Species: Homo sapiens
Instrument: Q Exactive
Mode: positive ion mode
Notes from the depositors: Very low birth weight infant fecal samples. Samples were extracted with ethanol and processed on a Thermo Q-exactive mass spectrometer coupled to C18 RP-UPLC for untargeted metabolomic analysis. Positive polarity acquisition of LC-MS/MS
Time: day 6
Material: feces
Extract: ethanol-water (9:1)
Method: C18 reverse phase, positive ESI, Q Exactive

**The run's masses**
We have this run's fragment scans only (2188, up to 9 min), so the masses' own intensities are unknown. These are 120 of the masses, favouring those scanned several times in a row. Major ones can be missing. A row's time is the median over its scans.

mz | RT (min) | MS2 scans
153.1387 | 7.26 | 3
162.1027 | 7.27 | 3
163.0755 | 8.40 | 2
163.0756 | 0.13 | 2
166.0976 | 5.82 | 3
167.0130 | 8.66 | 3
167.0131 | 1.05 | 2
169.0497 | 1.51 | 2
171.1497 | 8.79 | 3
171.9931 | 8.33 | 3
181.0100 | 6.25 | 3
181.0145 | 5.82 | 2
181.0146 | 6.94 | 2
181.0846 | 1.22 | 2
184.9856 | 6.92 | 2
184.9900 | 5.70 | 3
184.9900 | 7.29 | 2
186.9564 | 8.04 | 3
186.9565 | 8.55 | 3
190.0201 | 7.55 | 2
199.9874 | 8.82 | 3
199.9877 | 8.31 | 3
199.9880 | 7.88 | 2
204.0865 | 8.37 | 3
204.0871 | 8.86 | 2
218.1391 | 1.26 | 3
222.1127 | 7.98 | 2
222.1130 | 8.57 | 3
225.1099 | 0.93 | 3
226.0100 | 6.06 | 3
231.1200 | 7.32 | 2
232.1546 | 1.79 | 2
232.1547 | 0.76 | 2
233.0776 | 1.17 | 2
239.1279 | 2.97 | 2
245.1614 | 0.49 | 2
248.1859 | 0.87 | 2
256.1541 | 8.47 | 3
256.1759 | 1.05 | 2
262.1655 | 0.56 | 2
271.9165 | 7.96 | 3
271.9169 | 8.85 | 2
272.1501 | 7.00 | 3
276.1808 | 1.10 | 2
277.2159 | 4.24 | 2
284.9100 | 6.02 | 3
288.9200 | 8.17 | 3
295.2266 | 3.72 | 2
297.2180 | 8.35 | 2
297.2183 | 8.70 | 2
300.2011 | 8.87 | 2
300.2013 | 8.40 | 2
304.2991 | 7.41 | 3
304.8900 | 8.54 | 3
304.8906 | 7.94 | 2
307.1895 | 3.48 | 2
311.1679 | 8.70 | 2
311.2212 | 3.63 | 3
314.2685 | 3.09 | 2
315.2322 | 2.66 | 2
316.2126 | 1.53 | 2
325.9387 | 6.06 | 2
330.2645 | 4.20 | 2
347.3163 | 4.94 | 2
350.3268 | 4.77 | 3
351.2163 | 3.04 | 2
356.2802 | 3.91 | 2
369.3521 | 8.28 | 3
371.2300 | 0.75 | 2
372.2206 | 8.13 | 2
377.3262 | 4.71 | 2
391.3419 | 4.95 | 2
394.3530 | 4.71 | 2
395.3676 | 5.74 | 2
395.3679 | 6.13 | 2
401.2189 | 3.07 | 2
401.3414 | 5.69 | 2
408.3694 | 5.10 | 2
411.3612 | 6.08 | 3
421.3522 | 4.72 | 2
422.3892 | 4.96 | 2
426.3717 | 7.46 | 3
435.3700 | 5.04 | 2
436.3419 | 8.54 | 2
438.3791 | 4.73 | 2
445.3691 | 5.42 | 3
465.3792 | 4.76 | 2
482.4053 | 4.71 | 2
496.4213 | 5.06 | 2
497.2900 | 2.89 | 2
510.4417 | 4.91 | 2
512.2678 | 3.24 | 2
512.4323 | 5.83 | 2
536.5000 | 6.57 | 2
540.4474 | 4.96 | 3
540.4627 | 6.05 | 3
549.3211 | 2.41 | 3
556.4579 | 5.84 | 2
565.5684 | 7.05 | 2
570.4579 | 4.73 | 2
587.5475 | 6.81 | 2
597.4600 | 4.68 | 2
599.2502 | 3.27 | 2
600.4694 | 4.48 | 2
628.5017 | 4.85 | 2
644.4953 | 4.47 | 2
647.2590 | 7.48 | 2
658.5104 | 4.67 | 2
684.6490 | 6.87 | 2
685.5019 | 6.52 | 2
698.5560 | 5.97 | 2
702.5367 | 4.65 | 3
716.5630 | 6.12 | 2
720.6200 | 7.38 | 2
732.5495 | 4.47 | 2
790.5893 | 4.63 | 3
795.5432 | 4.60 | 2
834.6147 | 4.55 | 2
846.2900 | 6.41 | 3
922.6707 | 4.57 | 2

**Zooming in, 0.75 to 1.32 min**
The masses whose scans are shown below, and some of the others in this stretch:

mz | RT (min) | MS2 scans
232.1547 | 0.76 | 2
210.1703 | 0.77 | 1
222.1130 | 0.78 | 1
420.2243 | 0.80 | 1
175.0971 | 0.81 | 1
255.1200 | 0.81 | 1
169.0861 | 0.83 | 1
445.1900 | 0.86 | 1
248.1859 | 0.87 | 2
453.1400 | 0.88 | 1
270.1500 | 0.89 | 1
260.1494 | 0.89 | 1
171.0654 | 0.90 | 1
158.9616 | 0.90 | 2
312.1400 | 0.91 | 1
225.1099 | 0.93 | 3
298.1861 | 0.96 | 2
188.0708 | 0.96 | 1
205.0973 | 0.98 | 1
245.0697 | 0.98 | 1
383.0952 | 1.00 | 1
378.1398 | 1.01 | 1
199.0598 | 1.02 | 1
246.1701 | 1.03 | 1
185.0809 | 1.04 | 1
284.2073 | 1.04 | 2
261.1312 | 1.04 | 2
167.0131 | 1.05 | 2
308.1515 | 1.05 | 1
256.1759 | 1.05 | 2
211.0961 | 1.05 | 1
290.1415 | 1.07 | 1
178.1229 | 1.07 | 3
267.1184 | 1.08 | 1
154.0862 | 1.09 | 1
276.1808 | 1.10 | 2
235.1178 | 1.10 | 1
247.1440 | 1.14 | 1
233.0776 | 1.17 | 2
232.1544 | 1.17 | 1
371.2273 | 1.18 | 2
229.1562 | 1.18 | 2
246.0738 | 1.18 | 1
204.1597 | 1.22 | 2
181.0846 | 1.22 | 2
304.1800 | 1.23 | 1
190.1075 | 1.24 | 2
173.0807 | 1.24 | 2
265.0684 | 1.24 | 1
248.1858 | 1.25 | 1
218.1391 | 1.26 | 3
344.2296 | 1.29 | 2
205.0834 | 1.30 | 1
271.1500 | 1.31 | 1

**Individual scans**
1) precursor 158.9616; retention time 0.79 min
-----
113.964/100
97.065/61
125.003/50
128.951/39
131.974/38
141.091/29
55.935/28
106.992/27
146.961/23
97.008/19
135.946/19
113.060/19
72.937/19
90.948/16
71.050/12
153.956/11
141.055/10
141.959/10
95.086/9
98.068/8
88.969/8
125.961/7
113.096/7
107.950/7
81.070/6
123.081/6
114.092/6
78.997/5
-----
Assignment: Reads as salt cluster ion.

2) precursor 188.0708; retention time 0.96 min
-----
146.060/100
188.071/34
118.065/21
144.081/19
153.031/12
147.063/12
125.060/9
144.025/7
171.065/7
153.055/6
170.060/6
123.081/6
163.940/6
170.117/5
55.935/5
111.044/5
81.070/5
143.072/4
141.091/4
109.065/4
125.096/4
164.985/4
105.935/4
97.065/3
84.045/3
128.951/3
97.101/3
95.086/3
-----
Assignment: Ion formula C11H10NO2+; adduct and structure open.
Peaks: 188.071 precursor | 170.060 C11H8NO+ loss of H2O | 146.060 C9H8NO+ loss of C2H2O | 144.081 C10H10N+ loss of CO2 | 118.065 C8H8N+ loss of C3H2O2 | 111.044 C6H7O2+ loss of C5H3N

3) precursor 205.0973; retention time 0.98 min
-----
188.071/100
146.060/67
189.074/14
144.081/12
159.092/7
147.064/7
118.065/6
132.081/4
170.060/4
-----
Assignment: C11H12N2O2, seen as [M+H]+. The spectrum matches Tryptophan, NC(Cc1c[nH]c2ccccc12)C(=O)O (MSI level 2). Could also be O=C(O)CNCc1c[nH]c2ccccc12. (Organoheterocyclic compounds / Indoles and derivatives).
Peaks: 188.071 C11H10NO2+ loss of NH3 | 170.060 C11H8NO+ loss of H2O + NH3 | 159.092 C10H11N2+ loss of CH2O2 | 146.060 C9H8NO+ loss of C2H5NO | 144.081 C10H10N+ loss of CH3NO2 | 132.081 C9H10N+ loss of C2H3NO2 | 118.065 C8H8N+ loss of C3H5NO2

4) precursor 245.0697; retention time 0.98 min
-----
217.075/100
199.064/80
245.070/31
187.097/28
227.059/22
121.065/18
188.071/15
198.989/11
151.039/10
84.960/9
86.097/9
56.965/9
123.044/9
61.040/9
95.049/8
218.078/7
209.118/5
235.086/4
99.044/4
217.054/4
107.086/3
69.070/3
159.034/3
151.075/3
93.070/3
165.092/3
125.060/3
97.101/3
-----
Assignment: Formula candidates: C10H14ClN2O3+, score 0.21. Losses from the precursor: H2O to 227.059, CO to 217.075, CH2O2 to 199.064. By mass alone: 86.097 C5H12N+.

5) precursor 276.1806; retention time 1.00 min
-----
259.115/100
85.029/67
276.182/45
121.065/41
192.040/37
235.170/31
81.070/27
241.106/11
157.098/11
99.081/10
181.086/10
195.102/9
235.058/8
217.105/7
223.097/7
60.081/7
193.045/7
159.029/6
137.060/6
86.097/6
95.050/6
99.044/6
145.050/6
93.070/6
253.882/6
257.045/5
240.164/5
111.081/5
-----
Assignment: acylcarnitine; CAR 6:0;O; C13H25NO5; [M+H]+.
Peaks: 276.182 precursor | 195.102 C11H15O3+ | 181.086 C10H13O3+ | 145.050 C6H9O4+ | 137.060 C8H9O2+ | 121.065 C8H9O+ | 111.081 C7H11O+ | 99.081 C6H11O+ | 99.044 C5H7O2+ | 95.050 C6H7O+ | 93.070 C7H9+ | 86.097 C5H12N+ | 85.029 C4H5O2+ | 81.070 C6H9+ | 60.081 C3H10N+

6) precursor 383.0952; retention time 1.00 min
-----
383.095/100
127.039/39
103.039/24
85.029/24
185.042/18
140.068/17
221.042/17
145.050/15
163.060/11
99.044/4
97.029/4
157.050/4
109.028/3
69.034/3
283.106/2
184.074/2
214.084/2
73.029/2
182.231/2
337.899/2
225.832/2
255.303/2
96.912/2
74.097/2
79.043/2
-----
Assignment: Likely formula C15H20O10 ([M+Na]+, ion C15H20NaO10+).
Peaks: 383.095 precursor | 221.042 C9H10NaO5+ | 185.042 C6H10NaO5+ | 163.060 C6H11O5+ | 157.050 C7H9O4+ | 145.050 C6H9O4+ | 127.039 C6H7O3+ | 109.028 C6H5O2+ | 103.039 C4H7O3+ | 99.044 C5H7O2+ | 97.029 C5H5O2+ | 85.029 C4H5O2+ | 73.029 C3H5O2+ | 69.034 C4H5O+

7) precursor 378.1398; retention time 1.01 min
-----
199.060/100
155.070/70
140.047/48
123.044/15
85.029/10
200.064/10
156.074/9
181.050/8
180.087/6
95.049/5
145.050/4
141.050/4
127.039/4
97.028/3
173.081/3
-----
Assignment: Comes out with scan 6, and the two masses fit one molecule, C15H20O10, as [M+Na]+ there and [M+NH4]+ here. Glucosyringic acid, COc1cc(C(=O)O)cc(OC)c1OC1OC(CO)C(O)C(O)C1O or a close isomer (C15H20O10, [M+NH4]+). Class: Tannins.
Possible structures for C15H20O10 [M+NH4]+ (probability): Glucosyringic acid, COc1cc(C(=O)O)cc(OC)c1OC1OC(CO)C(O)C(O)C1O: 0.40 | Benzoic acid + 1O, 2MeO, O-Hex, COc1cc(C(=O)OC2OC(CO)C(O)C(O)C2O)cc(OC)c1O: 0.12 | not listed: 0.48
Peaks: 199.060 C9H11O5+ | 181.050 C9H9O4+ | 180.087 C6H14NO5+ | 155.070 C8H11O3+ | 140.047 C7H8O3+• | 123.044 C7H7O2+ | 95.049 C6H7O+ | 85.029 C4H5O2+

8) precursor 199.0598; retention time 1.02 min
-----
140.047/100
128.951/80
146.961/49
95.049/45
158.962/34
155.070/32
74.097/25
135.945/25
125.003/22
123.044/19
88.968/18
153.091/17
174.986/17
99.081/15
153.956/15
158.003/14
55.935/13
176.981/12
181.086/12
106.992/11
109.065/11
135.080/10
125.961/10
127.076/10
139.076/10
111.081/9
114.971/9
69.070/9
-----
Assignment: Likely formula C9H10O5 ([M+H]+, ion C9H11O5+). Some main peaks are unassigned, so the spectrum may be mixed.

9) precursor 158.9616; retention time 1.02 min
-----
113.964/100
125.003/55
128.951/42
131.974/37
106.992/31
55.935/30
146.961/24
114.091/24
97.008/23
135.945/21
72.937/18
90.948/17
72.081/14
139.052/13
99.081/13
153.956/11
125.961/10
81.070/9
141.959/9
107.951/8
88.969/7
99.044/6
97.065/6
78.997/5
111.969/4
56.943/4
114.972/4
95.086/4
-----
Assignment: Reads as salt cluster ion.

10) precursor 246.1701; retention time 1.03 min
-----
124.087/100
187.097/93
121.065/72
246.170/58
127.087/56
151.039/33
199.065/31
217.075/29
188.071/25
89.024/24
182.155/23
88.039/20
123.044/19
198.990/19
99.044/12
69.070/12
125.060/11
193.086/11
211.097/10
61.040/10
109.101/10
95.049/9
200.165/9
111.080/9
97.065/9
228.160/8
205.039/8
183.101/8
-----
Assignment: Ion formula C12H24NO4+; adduct and structure open.

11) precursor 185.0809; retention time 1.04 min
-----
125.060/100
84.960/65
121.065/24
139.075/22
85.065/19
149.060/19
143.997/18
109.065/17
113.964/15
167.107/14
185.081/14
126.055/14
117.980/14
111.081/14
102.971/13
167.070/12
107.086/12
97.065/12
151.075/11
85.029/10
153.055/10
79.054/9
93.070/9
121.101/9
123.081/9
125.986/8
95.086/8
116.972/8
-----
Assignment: Likely formula C9H12O4 ([M+H]+, ion C9H13O4+).
Peaks: 185.081 precursor | 167.070 C9H11O3+ loss of H2O | 153.055 C8H9O3+ loss of CH4O | 149.060 C9H9O2+ loss of 2 H2O | 139.075 C8H11O2+ loss of CH2O2 | 125.060 C7H9O2+ loss of C2H4O2 | 123.081 C8H11O+ loss of CH2O3 | 121.065 C8H9O+ loss of CH2O2 + H2O | 111.081 C7H11O+ loss of C2H2O3 | 109.065 C7H9O+ loss of C2H4O3 | 107.086 C8H11+ loss of CH2O4 | 97.065 C6H9O+ loss of C3H4O3 | 95.086 C7H11+ loss of C2H2O4 | 93.070 C7H9+ loss of C2H4O4 | 85.065 C5H9O+ | 85.029 C4H5O2+ | 79.054 C6H7+

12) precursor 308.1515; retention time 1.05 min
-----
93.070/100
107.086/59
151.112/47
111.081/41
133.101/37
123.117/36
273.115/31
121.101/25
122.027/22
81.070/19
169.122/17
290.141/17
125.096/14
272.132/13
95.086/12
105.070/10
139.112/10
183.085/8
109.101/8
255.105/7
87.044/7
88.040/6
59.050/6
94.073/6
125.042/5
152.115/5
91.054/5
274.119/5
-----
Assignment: Formula candidates: C13H26NO5S+, score 0.78. Top candidate: [M+H]+ of C13H25NO5S. Assuming C13H26NO5S+: fragments: 290.141 C13H24NO4S+, 273.115 C13H21O4S+, 272.132 C13H22NO3S+, 255.105 C13H19O3S+, 183.085 C10H15OS+, 169.122 C10H17O2+, 151.112 C10H15O+, 139.112 C9H15O+, 133.101 C10H13+, 125.096 C8H13O+, 125.042 C7H9S+, 123.117 C9H15+, 122.027 C3H8NO2S+, 121.101 C9H13+, 111.081 C7H11O+, 109.101 C8H13+, 107.086 C8H11+, 105.070 C8H9+, 95.086 C7H11+, 93.070 C7H9+, 91.054 C7H7+, 88.040 C3H6NO2+, 87.044 C4H7O2+, 81.070 C6H9+, 59.050 C3H7O+. Losses from the precursor: H2O to 290.141, H2O + NH3 to 273.115, 2 H2O to 272.132.

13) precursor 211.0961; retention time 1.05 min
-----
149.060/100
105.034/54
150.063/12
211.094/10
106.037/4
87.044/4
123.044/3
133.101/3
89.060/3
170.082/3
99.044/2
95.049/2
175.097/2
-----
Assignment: Tentatively 2-(2-Hydroxyethoxy)ethyl benzoate, O=C(OCCOCCO)c1ccccc1 or a related isomer (C11H14O4, [M+H]+). Class: Benzene and substituted derivatives.
Possible structures for C11H14O4 [M+H]+ (probability): 2-(2-Hydroxyethoxy)ethyl benzoate, O=C(OCCOCCO)c1ccccc1: 0.44 | not listed: 0.56
Peaks: 149.060 C9H9O2+ loss of C2H6O2 | 105.034 C7H5O+

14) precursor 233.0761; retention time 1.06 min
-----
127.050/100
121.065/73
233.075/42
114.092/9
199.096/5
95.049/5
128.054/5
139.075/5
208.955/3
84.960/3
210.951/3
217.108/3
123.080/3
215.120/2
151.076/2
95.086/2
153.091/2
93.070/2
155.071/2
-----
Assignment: Formula candidates: C8H13N2O6+, score 0.19.

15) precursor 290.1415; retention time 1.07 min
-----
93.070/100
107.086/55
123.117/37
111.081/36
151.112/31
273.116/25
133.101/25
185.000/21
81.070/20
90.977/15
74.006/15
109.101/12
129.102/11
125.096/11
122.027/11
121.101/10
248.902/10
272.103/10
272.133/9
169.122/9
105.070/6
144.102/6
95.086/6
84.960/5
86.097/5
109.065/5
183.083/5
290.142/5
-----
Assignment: Likely formula C13H23NO4S ([M+H]+, ion C13H24NO4S+).
Peaks: 290.142 precursor | 273.116 C13H21O4S+ loss of NH3 | 272.133 C13H22NO3S+ loss of H2O | 183.083 C10H15OS+ | 169.122 C10H17O2+ | 151.112 C10H15O+ | 144.102 C7H14NO2+ | 133.101 C10H13+ | 125.096 C8H13O+ | 123.117 C9H15+ | 122.027 C3H8NO2S+ | 121.101 C9H13+ | 111.081 C7H11O+ | 109.101 C8H13+ | 109.065 C7H9O+ | 107.086 C8H11+ | 105.070 C8H9+ | 95.086 C7H11+ | 93.070 C7H9+ | 86.097 C5H12N+ | 81.070 C6H9+ | 74.006 C2H4NS+

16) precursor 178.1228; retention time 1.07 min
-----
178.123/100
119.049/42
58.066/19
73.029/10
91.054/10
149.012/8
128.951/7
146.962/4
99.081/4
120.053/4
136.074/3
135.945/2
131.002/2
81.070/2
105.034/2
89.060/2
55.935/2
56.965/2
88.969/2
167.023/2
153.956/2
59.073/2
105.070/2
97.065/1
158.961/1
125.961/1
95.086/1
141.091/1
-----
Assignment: Likely formula C11H16NO ([M]+, ion C11H16NO+).
Possible structures for C11H16NO [M]+ (probability): trimethyl(phenacyl)azanium, C[N+](C)(C)CC(=O)c1ccccc1: 0.51 | not listed: 0.49
Peaks: 178.123 precursor | 119.049 C8H7O+ loss of C3H9N | 105.034 C7H5O+ loss of C4H11N | 99.081 C6H11O+ loss of C5H5N | 91.054 C7H7+ loss of C4H9NO | 81.070 C6H9+ loss of C5H7NO | 58.066 C3H8N+

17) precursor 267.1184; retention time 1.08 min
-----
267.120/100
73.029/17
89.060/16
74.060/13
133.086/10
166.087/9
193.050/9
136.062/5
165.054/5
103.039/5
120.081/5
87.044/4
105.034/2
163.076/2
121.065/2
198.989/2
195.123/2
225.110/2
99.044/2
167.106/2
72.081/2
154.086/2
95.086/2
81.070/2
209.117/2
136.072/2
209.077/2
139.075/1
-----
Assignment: Formula candidates: C9H19N2O7+, score 0.11. By mass alone: 103.039 C4H7O3+, 95.086 C7H11+, 89.060 C4H9O2+, 87.044 C4H7O2+, 74.060 C3H8NO+, 73.029 C3H5O2+, 72.081 C4H10N+. Possible markers: 89.060 (polyethylene glycol unit).

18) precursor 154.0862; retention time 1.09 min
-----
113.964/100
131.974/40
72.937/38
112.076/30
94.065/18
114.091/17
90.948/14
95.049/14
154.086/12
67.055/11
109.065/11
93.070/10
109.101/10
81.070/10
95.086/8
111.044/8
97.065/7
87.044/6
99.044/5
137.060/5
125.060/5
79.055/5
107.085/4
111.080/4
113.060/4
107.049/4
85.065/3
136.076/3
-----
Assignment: Ion formula probably C8H12NO2+. Some main peaks are unassigned, so the spectrum may be mixed.

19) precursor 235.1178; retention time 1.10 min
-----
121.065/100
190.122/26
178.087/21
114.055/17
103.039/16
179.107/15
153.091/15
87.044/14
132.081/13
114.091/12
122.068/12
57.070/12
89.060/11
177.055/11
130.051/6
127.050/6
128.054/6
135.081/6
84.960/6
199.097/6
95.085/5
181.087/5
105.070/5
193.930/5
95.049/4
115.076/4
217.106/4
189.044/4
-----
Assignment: Likely formula C10H18O6 ([M+H]+, ion C10H19O6+).
Peaks: 199.097 C10H15O4+ loss of 2 H2O | 181.087 C10H13O3+ loss of 3 H2O | 153.091 C9H13O2+ | 135.081 C9H11O+ | 121.065 C8H9O+ | 105.070 C8H9+ | 103.039 C4H7O3+ | 95.085 C7H11+ | 95.049 C6H7O+ | 89.060 C4H9O2+ | 87.044 C4H7O2+ | 57.070 C4H9+

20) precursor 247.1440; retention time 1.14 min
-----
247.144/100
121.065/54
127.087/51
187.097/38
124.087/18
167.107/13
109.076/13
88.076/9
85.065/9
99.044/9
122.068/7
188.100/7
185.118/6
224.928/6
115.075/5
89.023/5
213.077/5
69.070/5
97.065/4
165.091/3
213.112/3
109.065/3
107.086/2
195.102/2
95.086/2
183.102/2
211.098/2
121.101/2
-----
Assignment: Ion formula C14H19N2O2+; adduct and structure open.
Peaks: 247.144 precursor | 167.107 C10H15O2+ loss of C4H4N2 | 165.091 C10H13O2+ loss of C4H6N2 | 127.087 C6H11N2O+ | 121.065 C8H9O+ | 115.075 C6H11O2+ | 109.076 C6H9N2+ | 109.065 C7H9O+ | 107.086 C8H11+ | 99.044 C5H7O2+ | 97.065 C6H9O+ | 95.086 C7H11+ | 88.076 C4H10NO+ | 85.065 C5H9O+ | 69.070 C5H9+

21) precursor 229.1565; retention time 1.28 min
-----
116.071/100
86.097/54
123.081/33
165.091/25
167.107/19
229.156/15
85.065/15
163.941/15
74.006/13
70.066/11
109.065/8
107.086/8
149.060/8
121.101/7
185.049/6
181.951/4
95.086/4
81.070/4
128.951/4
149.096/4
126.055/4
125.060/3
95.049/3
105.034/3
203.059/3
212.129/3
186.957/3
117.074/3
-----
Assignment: Likely formula C11H20N2O3 ([M+H]+, ion C11H21N2O3+). A better scan would help confirm this.
Possible structures for C11H20N2O3 [M+H]+ (probability): Leucylproline, CC(C)CC(N)C(=O)N1CCCC1C(=O)O: 0.07 | H-Ile-Pro-OH, CCC(C)C(N)C(=O)N1CCCC1C(=O)O: 0.04 | not listed: 0.89
Peaks: 229.156 precursor | 167.107 C10H15O2+ loss of CH6N2O | 165.091 C10H13O2+ | 123.081 C8H11O+ | 121.101 C9H13+ | 116.071 C5H10NO2+ | 109.065 C7H9O+ | 107.086 C8H11+ | 86.097 C5H12N+ | 85.065 C5H9O+ | 70.066 C4H8N+

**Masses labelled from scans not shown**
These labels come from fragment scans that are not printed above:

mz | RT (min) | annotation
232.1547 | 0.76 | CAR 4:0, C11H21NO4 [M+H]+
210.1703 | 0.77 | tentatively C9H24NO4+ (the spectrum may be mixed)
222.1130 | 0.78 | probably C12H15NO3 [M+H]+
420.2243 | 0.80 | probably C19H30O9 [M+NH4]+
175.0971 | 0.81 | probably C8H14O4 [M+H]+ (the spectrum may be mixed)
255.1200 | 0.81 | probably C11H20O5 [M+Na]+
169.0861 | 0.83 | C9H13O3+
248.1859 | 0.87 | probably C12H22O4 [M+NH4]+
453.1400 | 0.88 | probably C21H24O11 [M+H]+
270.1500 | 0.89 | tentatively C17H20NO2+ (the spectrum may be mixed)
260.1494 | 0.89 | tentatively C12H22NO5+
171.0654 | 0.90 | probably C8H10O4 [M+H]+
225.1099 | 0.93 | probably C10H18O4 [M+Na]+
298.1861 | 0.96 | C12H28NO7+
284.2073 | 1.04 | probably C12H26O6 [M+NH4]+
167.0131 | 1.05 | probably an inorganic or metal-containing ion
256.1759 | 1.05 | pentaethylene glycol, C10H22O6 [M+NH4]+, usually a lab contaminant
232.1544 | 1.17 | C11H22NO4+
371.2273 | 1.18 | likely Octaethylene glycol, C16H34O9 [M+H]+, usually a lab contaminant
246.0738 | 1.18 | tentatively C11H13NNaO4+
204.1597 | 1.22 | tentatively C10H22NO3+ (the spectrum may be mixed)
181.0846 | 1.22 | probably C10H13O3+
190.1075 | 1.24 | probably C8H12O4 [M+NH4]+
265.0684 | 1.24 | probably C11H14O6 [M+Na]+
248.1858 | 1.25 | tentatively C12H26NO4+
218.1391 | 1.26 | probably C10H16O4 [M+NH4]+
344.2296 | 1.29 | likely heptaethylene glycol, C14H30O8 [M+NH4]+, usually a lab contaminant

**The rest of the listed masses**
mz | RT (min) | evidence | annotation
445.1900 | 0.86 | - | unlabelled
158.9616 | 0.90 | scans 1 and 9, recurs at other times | probably a salt cluster ion (perhaps background, or a peak's tail)
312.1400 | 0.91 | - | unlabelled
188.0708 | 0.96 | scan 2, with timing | probably [M+H-NH3]+ of the molecule that gives 205.0973 (putatively Tryptophan or an isomer)
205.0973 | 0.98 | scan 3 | putatively Tryptophan or an isomer, C11H12N2O2 [M+H]+
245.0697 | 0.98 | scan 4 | unlabelled
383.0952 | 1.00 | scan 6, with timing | probably [M+Na]+ of the molecule that gives 378.1398 (Glucosyringic acid or an isomer)
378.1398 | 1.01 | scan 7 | Glucosyringic acid or an isomer, C15H20O10 [M+NH4]+
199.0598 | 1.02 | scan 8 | probably C9H10O5 [M+H]+ (the spectrum may be mixed)
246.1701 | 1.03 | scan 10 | probably C12H24NO4+
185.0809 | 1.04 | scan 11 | probably C9H12O4 [M+H]+
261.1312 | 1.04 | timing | probably [M+Na]+ of the molecule that gives 256.1759 (pentaethylene glycol), usually a lab contaminant
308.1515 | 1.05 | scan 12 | unlabelled
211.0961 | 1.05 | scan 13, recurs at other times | tentatively 2-(2-Hydroxyethoxy)ethyl benzoate or an isomer, C11H14O4 [M+H]+, usually a lab contaminant (perhaps background, or a peak's tail)
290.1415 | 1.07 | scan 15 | probably C13H23NO4S [M+H]+
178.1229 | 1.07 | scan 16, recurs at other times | probably C11H16NO [M]+ (perhaps background, or a peak's tail)
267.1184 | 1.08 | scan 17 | unlabelled
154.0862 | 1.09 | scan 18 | tentatively C8H12NO2+ (the spectrum may be mixed)
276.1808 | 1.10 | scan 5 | CAR 6:0;O, C13H25NO5 [M+H]+
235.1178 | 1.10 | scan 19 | probably C10H18O6 [M+H]+
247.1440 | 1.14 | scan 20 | C14H19N2O2+
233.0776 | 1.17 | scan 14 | unlabelled
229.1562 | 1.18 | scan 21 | probably C11H20N2O3 [M+H]+
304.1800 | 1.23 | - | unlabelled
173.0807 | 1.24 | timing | probably [M+H]+ of the molecule that gives 190.1075 (C8H12O4)
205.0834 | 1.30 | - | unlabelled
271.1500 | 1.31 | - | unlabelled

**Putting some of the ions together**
- At 0.98 min, 2 masses probably come from one molecule, putatively Tryptophan or an isomer (C11H12N2O2): 205.0973 [M+H]+ and 188.0708 [M+H-NH3]+.
- At 1.01 min, 2 masses probably come from one molecule, Glucosyringic acid or an isomer (C15H20O10): 378.1398 [M+NH4]+ and 383.0952 [M+Na]+.
- At 1.05 min, 2 masses probably come from one molecule, pentaethylene glycol (C10H22O6), usually a lab contaminant: 256.1759 [M+NH4]+ and 261.1312 [M+Na]+.
- At 1.24 min, 2 masses probably come from one molecule, C8H12O4: 190.1075 [M+NH4]+ and 173.0807 [M+H]+.